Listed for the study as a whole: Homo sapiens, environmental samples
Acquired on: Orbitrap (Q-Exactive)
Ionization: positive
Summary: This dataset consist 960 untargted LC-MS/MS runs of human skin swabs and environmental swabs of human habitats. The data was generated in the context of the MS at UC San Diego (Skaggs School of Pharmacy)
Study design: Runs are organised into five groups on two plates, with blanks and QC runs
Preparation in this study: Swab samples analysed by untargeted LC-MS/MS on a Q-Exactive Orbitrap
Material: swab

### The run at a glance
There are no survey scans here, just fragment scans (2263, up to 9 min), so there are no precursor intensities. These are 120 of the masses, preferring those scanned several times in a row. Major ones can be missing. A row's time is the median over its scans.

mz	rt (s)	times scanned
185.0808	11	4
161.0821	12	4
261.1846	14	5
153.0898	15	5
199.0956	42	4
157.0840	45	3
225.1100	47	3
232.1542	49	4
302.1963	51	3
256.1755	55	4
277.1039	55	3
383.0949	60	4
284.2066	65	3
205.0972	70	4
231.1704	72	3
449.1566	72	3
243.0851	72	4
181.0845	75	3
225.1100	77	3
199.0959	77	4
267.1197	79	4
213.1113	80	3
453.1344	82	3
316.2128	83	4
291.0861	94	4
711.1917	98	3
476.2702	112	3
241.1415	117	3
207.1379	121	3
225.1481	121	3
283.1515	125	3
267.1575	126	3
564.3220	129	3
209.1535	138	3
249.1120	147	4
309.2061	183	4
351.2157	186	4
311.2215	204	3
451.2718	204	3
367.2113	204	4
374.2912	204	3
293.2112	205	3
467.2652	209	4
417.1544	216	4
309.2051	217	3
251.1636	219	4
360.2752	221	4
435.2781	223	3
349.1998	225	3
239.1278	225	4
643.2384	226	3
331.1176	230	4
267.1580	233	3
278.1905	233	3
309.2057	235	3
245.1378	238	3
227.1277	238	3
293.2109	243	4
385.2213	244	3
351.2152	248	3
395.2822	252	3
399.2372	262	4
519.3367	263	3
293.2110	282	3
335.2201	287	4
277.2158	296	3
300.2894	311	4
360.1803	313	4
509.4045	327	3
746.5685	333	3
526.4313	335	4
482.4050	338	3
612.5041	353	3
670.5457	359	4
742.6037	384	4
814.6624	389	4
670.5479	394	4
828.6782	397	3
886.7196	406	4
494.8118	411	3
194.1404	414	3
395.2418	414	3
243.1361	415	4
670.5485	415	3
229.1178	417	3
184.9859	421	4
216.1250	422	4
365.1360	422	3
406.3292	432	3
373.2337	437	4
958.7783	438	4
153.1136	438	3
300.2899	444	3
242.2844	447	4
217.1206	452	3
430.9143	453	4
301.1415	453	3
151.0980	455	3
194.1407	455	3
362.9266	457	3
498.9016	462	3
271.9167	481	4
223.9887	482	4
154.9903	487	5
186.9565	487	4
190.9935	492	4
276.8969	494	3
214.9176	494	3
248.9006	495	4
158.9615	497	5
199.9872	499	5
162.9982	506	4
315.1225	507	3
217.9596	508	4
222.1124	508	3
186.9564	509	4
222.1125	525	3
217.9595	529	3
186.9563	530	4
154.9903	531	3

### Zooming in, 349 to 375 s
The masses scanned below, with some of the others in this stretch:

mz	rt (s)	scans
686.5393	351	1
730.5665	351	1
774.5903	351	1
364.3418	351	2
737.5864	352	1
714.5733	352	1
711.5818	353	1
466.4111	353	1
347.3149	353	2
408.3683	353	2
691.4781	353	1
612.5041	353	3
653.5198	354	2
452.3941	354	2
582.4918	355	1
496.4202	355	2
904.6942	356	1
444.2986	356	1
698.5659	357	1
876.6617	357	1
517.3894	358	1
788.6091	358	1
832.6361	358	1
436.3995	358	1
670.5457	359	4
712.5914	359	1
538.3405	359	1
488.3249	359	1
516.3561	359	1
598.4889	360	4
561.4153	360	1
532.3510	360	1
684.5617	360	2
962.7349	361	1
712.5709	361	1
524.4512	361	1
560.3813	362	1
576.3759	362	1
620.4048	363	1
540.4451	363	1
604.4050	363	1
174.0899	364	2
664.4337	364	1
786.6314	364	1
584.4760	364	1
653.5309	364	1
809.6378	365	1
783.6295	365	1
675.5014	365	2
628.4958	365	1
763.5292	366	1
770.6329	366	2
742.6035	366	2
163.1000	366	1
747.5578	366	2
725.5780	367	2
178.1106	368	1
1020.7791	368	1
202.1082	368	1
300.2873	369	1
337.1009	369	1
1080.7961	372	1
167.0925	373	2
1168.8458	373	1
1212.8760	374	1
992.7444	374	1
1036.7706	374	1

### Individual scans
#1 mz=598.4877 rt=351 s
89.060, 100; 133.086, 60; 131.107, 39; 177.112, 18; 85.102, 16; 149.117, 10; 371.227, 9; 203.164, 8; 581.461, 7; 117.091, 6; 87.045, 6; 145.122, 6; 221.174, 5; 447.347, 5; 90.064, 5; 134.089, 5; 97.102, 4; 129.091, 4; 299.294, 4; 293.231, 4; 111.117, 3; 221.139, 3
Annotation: Best ion formula, uncertain: C31H68NO9+. This ion alone may not settle the call. Confidence 0.62.
Peak assignments: 581.461 C31H65O9+ (NH3 lost) | 371.227 C16H35O9+ | 221.174 C11H25O4+ | 203.164 C11H23O3+ | 149.117 C7H17O3+ | 145.122 C8H17O2+ | 131.107 C7H15O2+ | 129.091 C7H13O2+ | 117.091 C6H13O2+ | 97.102 C7H13+ | 87.045 C4H7O2+ | 85.102 C6H13+

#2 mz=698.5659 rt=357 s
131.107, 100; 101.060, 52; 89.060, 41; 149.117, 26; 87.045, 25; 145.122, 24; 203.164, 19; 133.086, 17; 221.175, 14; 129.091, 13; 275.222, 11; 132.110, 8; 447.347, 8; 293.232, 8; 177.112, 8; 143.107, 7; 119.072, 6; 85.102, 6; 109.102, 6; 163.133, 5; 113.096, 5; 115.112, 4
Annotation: Small ions: 163.133 C8H19O3+, 149.117 C7H17O3+, 131.107 C7H15O2+, 129.091 C7H13O2+, 109.102 C8H13+, 101.060 C5H9O2+, 89.060 C4H9O2+, 87.045 C4H7O2+, 85.102 C6H13+.

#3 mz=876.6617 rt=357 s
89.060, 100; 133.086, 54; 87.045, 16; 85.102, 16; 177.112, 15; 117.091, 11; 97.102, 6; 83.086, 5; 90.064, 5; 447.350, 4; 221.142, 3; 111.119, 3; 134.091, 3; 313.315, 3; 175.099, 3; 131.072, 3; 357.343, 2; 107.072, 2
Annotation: C44H94NO15+; most likely C44H90O15 as [M+NH4]+. No structure assigned. Confidence 0.96. Likely class: Organooxygen compounds.
Peak assignments: 177.112 C8H17O4+ | 133.086 C6H13O3+ | 117.091 C6H13O2+ | 97.102 C7H13+ | 89.060 C4H9O2+ | 87.045 C4H7O2+ | 85.102 C6H13+ | 83.086 C6H11+
Chance of each structure for C44H90O15 [M+NH4]+: 0.43 CCCCCCCCCCCCCCCCOCCOCCOCCOCCOCCOCCOCCOCCOCCOCCOCCOCCOCCOCCO | 0.57 none of these

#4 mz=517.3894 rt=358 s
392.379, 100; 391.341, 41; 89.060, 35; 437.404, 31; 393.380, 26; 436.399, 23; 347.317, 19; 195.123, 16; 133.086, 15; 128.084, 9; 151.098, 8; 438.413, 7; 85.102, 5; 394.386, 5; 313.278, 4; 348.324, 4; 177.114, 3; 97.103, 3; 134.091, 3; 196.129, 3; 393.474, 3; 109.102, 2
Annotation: Small ions: 133.086 C6H13O3+, 89.060 C4H9O2+.

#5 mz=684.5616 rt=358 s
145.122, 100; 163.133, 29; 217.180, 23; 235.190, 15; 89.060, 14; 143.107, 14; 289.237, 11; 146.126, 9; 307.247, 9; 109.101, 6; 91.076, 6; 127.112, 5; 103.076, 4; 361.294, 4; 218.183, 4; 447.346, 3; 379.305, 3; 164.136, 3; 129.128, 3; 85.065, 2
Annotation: Best ion formula, uncertain: C36H78NO10+. Confidence 0.59.
Peak assignments: 361.294 C20H41O5+ | 307.247 C16H35O5+ | 289.237 C16H33O4+ | 235.190 C12H27O4+ | 217.180 C12H25O3+ | 163.133 C8H19O3+ | 145.122 C8H17O2+ | 143.107 C8H15O2+ | 127.112 C8H15O+ | 109.101 C8H13+ | 103.076 C5H11O2+ | 91.076 C4H11O2+
Chance of each structure for C36H74O10 [M+NH4]+: 0.22 OCCCCOCCCCOCCCCOCCCCOCCCCOCCCCOCCCCOCCCCOCCCCO | 0.78 none of these

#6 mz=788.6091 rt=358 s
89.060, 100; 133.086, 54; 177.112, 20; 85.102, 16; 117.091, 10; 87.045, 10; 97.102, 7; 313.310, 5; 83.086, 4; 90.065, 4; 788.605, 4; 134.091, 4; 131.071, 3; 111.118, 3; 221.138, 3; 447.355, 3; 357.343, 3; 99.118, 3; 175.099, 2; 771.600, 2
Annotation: [M+NH4]+ of C40H82O13; a weak lead is CCCCCCCCCCCCCCCCOCCOCCOCCOCCOCCOCCOCCOCCOCCOCCOCCOCCO or something close to it. Confidence 0.52.
Peak assignments: 788.605 C40H86NO13+ precursor | 313.310 C20H41O2+ | 177.112 C8H17O4+ | 133.086 C6H13O3+ | 117.091 C6H13O2+ | 97.102 C7H13+ | 89.060 C4H9O2+ | 87.045 C4H7O2+ | 85.102 C6H13+ | 83.086 C6H11+
Chance of each structure for C40H82O13 [M+NH4]+: 0.38 CCCCCCCCCCCCCCCCOCCOCCOCCOCCOCCOCCOCCOCCOCCOCCOCCOCCO | 0.05 CCCCCCCCC(CCCCCC)COCCOCCOCCOCCOCCOCCOCCOCCOCCOCCOCCOCCO | 0.04 CCCCCCCCCCCCC(CC)COCCOCCOCCOCCOCCOCCOCCOCCOCCOCCOCCOCCO | 0.53 none of these

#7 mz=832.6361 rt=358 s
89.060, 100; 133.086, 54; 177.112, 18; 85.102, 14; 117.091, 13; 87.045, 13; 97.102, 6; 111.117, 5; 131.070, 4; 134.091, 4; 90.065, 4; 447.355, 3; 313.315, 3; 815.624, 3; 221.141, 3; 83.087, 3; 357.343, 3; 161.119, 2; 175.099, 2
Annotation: C42H90NO14+; most likely C42H86O14 as [M+NH4]+. No structure assigned. Confidence 0.96. Likely class: Organooxygen compounds.
Peak assignments: 177.112 C8H17O4+ | 133.086 C6H13O3+ | 131.070 C6H11O3+ | 117.091 C6H13O2+ | 111.117 C8H15+ | 97.102 C7H13+ | 89.060 C4H9O2+ | 87.045 C4H7O2+ | 85.102 C6H13+

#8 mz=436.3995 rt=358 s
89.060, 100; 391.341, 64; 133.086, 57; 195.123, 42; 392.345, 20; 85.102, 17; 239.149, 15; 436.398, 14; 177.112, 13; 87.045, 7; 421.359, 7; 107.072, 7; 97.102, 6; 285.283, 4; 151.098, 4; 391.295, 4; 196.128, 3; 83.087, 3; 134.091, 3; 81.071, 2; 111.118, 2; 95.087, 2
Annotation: [M+NH4]+ of C24H50O5; a weak lead is 2-[2-[2-(2-hexadecoxyethoxy)ethoxy]ethoxy]ethanol, CCCCCCCCCCCCCCCCOCCOCCOCCOCCO or something close to it. Confidence 0.51.
Peak assignments: 436.398 C24H54NO5+ precursor | 391.341 C22H47O5+ (C2H7N lost) | 195.123 C8H19O5+ | 85.102 C6H13+

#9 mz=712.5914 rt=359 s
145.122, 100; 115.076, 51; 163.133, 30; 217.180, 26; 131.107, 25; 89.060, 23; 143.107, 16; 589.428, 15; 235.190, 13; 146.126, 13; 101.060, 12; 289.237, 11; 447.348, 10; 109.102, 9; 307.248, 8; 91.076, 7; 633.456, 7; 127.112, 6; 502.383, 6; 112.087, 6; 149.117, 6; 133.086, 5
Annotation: Small ions: 163.133 C8H19O3+, 149.117 C7H17O3+, 143.107 C8H15O2+, 133.086 C6H13O3+, 131.107 C7H15O2+, 127.112 C8H15O+, 115.076 C6H11O2+, 109.102 C8H13+, 101.060 C5H9O2+, 91.076 C4H11O2+, 89.060 C4H9O2+.

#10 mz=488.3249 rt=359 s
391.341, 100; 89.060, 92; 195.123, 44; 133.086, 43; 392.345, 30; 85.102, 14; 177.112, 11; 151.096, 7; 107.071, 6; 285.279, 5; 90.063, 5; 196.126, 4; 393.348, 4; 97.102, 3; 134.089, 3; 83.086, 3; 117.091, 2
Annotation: Likely CCCCCCCCCCCCCCOCCOCCOCCOCCOS(=O)(=O)O or a close isomer (C22H46O8S, [M+NH4]+). Confidence 0.74.
Peak assignments: 391.341 C22H47O5+ (H3NO3S lost) | 285.279 C18H37O2+ | 195.123 C8H19O5+ | 177.112 C8H17O4+ | 151.096 C6H15O4+ | 133.086 C6H13O3+ | 107.071 C4H11O3+ | 89.060 C4H9O2+ | 85.102 C6H13+

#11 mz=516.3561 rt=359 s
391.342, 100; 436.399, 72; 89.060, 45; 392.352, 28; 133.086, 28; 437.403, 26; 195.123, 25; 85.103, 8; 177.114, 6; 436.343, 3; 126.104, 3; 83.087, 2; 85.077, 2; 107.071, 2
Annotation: Best ion formula, uncertain: C24H54NO8S+. The call may need more than this one scan. Confidence 0.67.
Peak assignments: 391.342 C22H47O5+ | 195.123 C8H19O5+ | 133.086 C6H13O3+ | 89.060 C4H9O2+

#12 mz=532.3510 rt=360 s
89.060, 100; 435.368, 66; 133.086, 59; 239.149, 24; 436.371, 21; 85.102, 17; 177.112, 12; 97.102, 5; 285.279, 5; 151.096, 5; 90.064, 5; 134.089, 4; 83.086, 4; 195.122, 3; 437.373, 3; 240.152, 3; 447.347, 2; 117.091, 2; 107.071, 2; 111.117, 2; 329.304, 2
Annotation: [M+NH4]+ of C24H50O9S; a weak lead is CCCCCCCCCCCCCCOCCOCCOCCOCCOCCOS(=O)(=O)O or something close to it. Confidence 0.59.
Peak assignments: 435.368 C24H51O6+ (H3NO3S lost) | 285.279 C18H37O2+ | 239.149 C10H23O6+ | 177.112 C8H17O4+ | 151.096 C6H15O4+ | 133.086 C6H13O3+ | 97.102 C7H13+ | 89.060 C4H9O2+ | 85.102 C6H13+ | 83.086 C6H11+

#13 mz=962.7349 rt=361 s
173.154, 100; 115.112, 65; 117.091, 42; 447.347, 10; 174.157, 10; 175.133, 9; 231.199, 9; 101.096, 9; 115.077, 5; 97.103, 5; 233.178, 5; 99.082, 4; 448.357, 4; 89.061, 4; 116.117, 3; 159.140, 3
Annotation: Best ion formula, uncertain: C49H104NO16+. Confidence 0.50.
Peak assignments: 448.357 C31H46NO+ | 447.347 C28H47O4+ | 175.133 C9H19O3+ | 173.154 C10H21O2+ | 117.091 C6H13O2+ | 115.112 C7H15O+ | 101.096 C6H13O+
Chance of each structure for C49H100O16 [M+NH4]+: 0.13 CCCCOCC(C)OCC(C)OCC(C)OCC(C)OCC(C)OCC(C)OCC(C)OCC(C)OCC(C)OCC(C)OCC(C)OCC(C)OCC(C)OCC(C)OCC(C)O (in silico) | 0.87 none of these

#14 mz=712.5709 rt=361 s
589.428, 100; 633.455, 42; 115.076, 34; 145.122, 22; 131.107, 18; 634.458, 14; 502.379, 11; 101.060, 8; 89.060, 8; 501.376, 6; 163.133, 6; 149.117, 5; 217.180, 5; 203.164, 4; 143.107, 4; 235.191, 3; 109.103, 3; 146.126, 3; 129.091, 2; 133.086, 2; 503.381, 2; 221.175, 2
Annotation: Small ions: 163.133 C8H19O3+, 115.076 C6H11O2+, 101.060 C5H9O2+, 89.060 C4H9O2+.

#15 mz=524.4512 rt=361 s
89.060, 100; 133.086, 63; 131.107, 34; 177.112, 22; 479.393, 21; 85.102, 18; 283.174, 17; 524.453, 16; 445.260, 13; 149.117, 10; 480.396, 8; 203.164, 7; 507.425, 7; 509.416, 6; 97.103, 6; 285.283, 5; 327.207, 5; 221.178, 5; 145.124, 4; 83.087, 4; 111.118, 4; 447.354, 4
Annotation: [M+NH4]+ of C28H58O7; a weak lead is CCCCCCCCCCCCCCCCOCCOCCOCCOCCOCCOCCO or something close to it. Confidence 0.50.
Peak assignments: 524.453 C28H62NO7+ precursor | 507.425 C28H59O7+ (NH3 lost) | 479.393 C26H55O7+ (C2H7N lost) | 283.174 C12H27O7+ | 203.164 C11H23O3+ | 149.117 C7H17O3+ | 131.107 C7H15O2+ | 85.102 C6H13+
Chance of each structure for C28H58O7 [M+NH4]+: 0.26 CCCCCCCCCCCCCCCCOCCOCCOCCOCCOCCOCCO | 0.74 none of these

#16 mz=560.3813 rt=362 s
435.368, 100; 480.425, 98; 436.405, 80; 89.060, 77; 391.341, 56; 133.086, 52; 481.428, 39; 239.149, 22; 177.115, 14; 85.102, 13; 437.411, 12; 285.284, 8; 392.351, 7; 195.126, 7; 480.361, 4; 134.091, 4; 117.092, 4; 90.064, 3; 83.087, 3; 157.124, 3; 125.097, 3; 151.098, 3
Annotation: Losses from the precursor: SO3 to 480.425. Small ions: 133.086 C6H13O3+, 89.060 C4H9O2+, 85.102 C6H13+.

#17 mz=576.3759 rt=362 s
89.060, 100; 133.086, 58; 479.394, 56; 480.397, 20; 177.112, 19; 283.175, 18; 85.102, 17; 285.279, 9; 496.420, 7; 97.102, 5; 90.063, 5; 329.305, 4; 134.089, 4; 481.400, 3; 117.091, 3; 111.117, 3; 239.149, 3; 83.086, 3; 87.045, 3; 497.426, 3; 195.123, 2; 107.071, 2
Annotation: [M+NH4]+ of C26H54O10S; a weak lead is CCCCCCCCCCCCCCOCCOCCOCCOCCOCCOCCOS(=O)(=O)O or something close to it. Confidence 0.54.
Peak assignments: 479.394 C26H55O7+ (H3NO3S lost) | 285.279 C18H37O2+ | 283.175 C12H27O7+ | 177.112 C8H17O4+ | 133.086 C6H13O3+ | 97.102 C7H13+ | 89.060 C4H9O2+ | 85.102 C6H13+

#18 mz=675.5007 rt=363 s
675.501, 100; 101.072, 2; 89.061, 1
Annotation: Ion formula C35H72NaO10+; adduct and structure open. This ion alone may not settle the call.

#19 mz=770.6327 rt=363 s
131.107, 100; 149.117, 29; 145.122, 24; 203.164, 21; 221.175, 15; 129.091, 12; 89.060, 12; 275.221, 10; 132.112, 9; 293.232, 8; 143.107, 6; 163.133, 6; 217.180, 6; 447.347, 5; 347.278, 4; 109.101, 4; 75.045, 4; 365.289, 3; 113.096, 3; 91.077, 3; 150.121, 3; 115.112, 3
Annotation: Small ions: 163.133 C8H19O3+, 149.117 C7H17O3+, 129.091 C7H13O2+, 89.060 C4H9O2+.

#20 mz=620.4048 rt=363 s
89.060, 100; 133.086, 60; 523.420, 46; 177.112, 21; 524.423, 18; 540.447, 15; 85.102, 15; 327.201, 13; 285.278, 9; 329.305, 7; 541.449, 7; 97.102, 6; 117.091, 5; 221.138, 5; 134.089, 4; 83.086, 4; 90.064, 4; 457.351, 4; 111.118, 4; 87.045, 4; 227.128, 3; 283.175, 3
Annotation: Likely CCCCCCCCCCCCCCOCCOCCOCCOCCOCCOCCOCCOS(=O)(=O)O or a close isomer (C28H58O11S, [M+NH4]+). Confidence 0.71. Likely class: Organic sulfuric acids and derivatives.
Peak assignments: 523.420 C28H59O8+ (H3NO3S lost) | 329.305 C20H41O3+ | 285.278 C18H37O2+ | 221.138 C10H21O5+ | 177.112 C8H17O4+ | 133.086 C6H13O3+ | 117.091 C6H13O2+ | 97.102 C7H13+ | 89.060 C4H9O2+ | 85.102 C6H13+ | 83.086 C6H11+

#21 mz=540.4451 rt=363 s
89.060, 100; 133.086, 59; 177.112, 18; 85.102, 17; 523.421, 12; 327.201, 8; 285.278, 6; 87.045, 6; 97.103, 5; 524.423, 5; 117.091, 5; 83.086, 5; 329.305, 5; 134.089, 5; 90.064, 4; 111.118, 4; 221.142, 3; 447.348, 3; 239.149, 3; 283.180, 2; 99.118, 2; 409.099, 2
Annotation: [M+NH4]+ of C28H58O8; a weak lead is CCCCCCCCCCCCCCOCCOCCOCCOCCOCCOCCOCCO or something close to it. Confidence 0.53.
Peak assignments: 523.421 C28H59O8+ (NH3 lost) | 327.201 C14H31O8+ | 285.278 C18H37O2+ | 117.091 C6H13O2+ | 87.045 C4H7O2+ | 85.102 C6H13+ | 83.086 C6H11+

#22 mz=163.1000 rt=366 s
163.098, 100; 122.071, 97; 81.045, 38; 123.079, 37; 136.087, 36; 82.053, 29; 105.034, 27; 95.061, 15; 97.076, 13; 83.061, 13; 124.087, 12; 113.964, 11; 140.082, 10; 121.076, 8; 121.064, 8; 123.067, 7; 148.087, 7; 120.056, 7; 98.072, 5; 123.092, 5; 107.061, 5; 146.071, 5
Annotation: Ion formula C8H11N4+; adduct and structure open. Confidence 0.92.
Peak assignments: 163.098 C8H11N4+ precursor | 146.071 C8H8N3+ (NH3 lost) | 136.087 C7H10N3+ (HCN lost) | 124.087 C6H10N3+ (C2HN lost) | 123.092 C7H11N2+ (CN2 lost) | 123.079 C6H9N3+• | 123.067 C5H7N4+ (C3H4 lost) | 122.071 C6H8N3+ (C2H3N lost) | 121.076 C7H9N2+ (CH2N2 lost) | 120.056 C6H6N3+ (C2H5N lost) | 107.061 C6H7N2+ (C2H4N2 lost) | 98.072 C4H8N3+ (C4H3N lost) | 97.076 C5H9N2+ (C3H2N2 lost) | 95.061 C5H7N2+ (C3H4N2 lost) | 83.061 C4H7N2+ (C4H4N2 lost) | 81.045 C4H5N2+ (C4H6N2 lost)

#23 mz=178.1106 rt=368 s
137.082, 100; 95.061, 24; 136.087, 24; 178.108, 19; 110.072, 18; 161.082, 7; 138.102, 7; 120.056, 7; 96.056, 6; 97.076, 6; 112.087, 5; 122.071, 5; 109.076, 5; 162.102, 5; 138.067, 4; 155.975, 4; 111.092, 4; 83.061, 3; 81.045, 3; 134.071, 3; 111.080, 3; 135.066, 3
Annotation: Small ions: 136.087 C7H10N3+, 122.071 C6H8N3+, 97.076 C5H9N2+, 95.061 C5H7N2+.

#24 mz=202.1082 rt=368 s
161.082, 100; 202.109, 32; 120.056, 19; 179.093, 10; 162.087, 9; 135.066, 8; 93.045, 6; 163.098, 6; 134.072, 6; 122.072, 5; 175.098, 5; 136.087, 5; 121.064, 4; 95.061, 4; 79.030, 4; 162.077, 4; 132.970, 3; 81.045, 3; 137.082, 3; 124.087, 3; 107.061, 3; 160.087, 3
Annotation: Ion formula C10H12N5+; adduct and structure open. Confidence 0.99.
Peak assignments: 202.109 C10H12N5+ precursor | 175.098 C9H11N4+ (HCN lost) | 163.098 C8H11N4+ (C2HN lost) | 161.082 C8H9N4+ (C2H3N lost) | 136.087 C7H10N3+ (C3H2N2 lost) | 135.066 C6H7N4+ (C4H5N lost) | 134.072 C7H8N3+ (C3H4N2 lost) | 122.072 C6H8N3+ (C4H4N2 lost) | 120.056 C6H6N3+ (C4H6N2 lost) | 95.061 C5H7N2+ | 93.045 C5H5N2+

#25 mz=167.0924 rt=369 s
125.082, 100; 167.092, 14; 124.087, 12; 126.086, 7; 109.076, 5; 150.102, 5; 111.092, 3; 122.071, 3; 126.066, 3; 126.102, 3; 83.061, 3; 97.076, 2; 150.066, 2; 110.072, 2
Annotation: C7H11N4O+; most likely C7H10N4O as [M+H]+. No structure assigned. Confidence 0.95.
Peak assignments: 167.092 C7H11N4O+ precursor | 125.082 C5H9N4+ (C2H2O lost) | 124.087 C6H10N3+ (HNCO lost) | 109.076 C6H9N2+ (CH2N2O lost)
Chance of each structure for C7H10N4O [M+H]+: 0.06 CC(=O)Nc1nc(C)nc(C)n1 (in silico) | 0.05 CC(=O)Nc1nnc(C)c(C)n1 (in silico) | 0.04 N-[6-(methylamino)pyrimidin-4-yl]acetamide, CNc1cc(NC(C)=O)ncn1 | 0.85 none of these

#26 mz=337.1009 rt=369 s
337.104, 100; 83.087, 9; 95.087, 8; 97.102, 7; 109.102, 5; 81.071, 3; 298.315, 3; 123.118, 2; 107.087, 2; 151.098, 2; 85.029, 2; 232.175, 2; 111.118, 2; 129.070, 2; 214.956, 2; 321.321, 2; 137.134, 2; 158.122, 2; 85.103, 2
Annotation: Small ions: 129.070 C10H9+, 85.029 C4H5O2+, 81.071 C6H9+.

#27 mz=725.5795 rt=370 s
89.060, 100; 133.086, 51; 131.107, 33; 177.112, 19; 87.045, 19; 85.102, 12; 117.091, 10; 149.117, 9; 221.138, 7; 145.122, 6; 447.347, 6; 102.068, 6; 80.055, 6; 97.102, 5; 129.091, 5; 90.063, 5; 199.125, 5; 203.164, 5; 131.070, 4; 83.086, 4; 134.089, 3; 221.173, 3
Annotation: Best ion formula, uncertain: C39H81O11+. This ion alone may not settle the call. Confidence 0.55.
Peak assignments: 203.164 C11H23O3+ | 149.117 C7H17O3+ | 145.122 C8H17O2+ | 131.107 C7H15O2+ | 129.091 C7H13O2+ | 117.091 C6H13O2+ | 97.102 C7H13+ | 87.045 C4H7O2+ | 85.102 C6H13+

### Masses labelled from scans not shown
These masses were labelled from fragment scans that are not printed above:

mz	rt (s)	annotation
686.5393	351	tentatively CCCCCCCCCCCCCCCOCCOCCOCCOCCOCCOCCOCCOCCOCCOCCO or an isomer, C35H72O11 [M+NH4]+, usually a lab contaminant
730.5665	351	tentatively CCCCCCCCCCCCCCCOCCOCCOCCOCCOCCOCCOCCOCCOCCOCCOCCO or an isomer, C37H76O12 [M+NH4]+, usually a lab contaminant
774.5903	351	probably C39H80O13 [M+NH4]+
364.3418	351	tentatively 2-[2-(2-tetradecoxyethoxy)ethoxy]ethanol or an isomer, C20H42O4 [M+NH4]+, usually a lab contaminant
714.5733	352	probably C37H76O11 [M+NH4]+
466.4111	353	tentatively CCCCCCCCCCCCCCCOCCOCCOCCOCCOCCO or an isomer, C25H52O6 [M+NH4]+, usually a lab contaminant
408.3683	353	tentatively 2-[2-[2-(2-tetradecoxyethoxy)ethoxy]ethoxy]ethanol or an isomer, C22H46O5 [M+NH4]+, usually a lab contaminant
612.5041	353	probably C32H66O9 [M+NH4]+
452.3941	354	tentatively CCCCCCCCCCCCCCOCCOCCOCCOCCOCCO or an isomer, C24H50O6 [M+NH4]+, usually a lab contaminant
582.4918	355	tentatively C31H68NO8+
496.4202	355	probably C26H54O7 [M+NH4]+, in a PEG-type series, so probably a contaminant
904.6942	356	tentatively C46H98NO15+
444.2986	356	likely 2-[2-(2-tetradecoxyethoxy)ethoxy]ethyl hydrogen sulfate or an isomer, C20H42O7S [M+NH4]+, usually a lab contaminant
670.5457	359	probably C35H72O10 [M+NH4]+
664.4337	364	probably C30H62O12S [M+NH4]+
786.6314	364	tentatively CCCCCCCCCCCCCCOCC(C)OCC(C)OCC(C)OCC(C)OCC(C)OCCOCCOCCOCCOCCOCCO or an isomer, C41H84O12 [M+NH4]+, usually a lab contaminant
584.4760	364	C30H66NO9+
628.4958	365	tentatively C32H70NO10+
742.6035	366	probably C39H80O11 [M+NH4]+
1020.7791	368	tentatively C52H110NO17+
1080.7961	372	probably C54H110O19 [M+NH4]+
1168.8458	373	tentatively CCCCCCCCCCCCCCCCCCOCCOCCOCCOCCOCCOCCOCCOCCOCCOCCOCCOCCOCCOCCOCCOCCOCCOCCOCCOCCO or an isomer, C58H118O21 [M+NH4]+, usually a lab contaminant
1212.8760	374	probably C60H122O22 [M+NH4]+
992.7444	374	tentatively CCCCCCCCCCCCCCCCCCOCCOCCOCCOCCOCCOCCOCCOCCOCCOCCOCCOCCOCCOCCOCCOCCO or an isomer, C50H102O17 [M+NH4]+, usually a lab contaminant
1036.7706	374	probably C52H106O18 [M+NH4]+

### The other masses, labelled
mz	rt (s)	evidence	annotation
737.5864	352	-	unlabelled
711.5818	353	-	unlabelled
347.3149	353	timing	probably [M+H]+ of the molecule that gives 364.3418 (tentatively 2-[2-(2-tetradecoxyethoxy)ethoxy]ethanol or an isomer), usually a lab contaminant
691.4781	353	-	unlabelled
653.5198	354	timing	probably [M+H]+ of the molecule that gives 670.5457 (C35H72O10)
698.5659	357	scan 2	unlabelled
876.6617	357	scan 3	probably C44H90O15 [M+NH4]+
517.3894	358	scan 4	unlabelled
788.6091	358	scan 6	tentatively CCCCCCCCCCCCCCCCOCCOCCOCCOCCOCCOCCOCCOCCOCCOCCOCCOCCO or an isomer, C40H82O13 [M+NH4]+, usually a lab contaminant
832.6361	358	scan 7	probably C42H86O14 [M+NH4]+
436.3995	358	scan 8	tentatively 2-[2-[2-(2-hexadecoxyethoxy)ethoxy]ethoxy]ethanol or an isomer, C24H50O5 [M+NH4]+, usually a lab contaminant
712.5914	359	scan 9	unlabelled
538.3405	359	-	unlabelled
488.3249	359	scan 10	likely CCCCCCCCCCCCCCOCCOCCOCCOCCOS(=O)(=O)O or an isomer, C22H46O8S [M+NH4]+, usually a lab contaminant
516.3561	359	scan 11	tentatively C24H54NO8S+
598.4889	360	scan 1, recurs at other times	tentatively C31H68NO9+ (perhaps background, or a peak's tail)
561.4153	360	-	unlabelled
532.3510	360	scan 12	tentatively CCCCCCCCCCCCCCOCCOCCOCCOCCOCCOS(=O)(=O)O or an isomer, C24H50O9S [M+NH4]+, usually a lab contaminant
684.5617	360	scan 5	tentatively C36H78NO10+
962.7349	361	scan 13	tentatively C49H104NO16+
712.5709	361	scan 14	unlabelled
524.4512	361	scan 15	tentatively CCCCCCCCCCCCCCCCOCCOCCOCCOCCOCCOCCO or an isomer, C28H58O7 [M+NH4]+, usually a lab contaminant
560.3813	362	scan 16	unlabelled
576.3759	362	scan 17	tentatively CCCCCCCCCCCCCCOCCOCCOCCOCCOCCOCCOS(=O)(=O)O or an isomer, C26H54O10S [M+NH4]+, usually a lab contaminant
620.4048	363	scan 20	likely CCCCCCCCCCCCCCOCCOCCOCCOCCOCCOCCOCCOS(=O)(=O)O or an isomer, C28H58O11S [M+NH4]+, usually a lab contaminant
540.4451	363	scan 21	tentatively CCCCCCCCCCCCCCOCCOCCOCCOCCOCCOCCOCCO or an isomer, C28H58O8 [M+NH4]+, usually a lab contaminant
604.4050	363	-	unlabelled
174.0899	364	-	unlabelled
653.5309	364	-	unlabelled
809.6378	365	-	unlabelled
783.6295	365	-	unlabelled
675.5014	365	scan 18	probably C35H72NaO10+
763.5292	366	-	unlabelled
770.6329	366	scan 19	unlabelled
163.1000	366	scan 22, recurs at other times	C8H11N4+ (perhaps background, or a peak's tail)
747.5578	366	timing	probably [M+Na]+ of the molecule that gives 742.6035 (C39H80O11)
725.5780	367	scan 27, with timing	probably [M+H]+ of the molecule that gives 742.6035 (C39H80O11)
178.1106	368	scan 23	unlabelled
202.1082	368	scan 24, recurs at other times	C10H12N5+ (perhaps background, or a peak's tail)
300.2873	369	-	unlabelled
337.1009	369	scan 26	unlabelled
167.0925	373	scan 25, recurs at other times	probably C7H10N4O [M+H]+ (perhaps background, or a peak's tail)

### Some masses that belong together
- At 351 s, 2 masses probably come from one molecule, tentatively 2-[2-(2-tetradecoxyethoxy)ethoxy]ethanol or an isomer (C20H42O4), usually a lab contaminant: 364.3418 [M+NH4]+ and 347.3149 [M+H]+.
- At 359 s, 2 masses probably come from one molecule, C35H72O10: 670.5457 [M+NH4]+ and 653.5198 [M+H]+.
- At 366 s, 3 masses probably come from one molecule, C39H80O11: 742.6035 [M+NH4]+, 725.5780 [M+H]+ and 747.5578 [M+Na]+.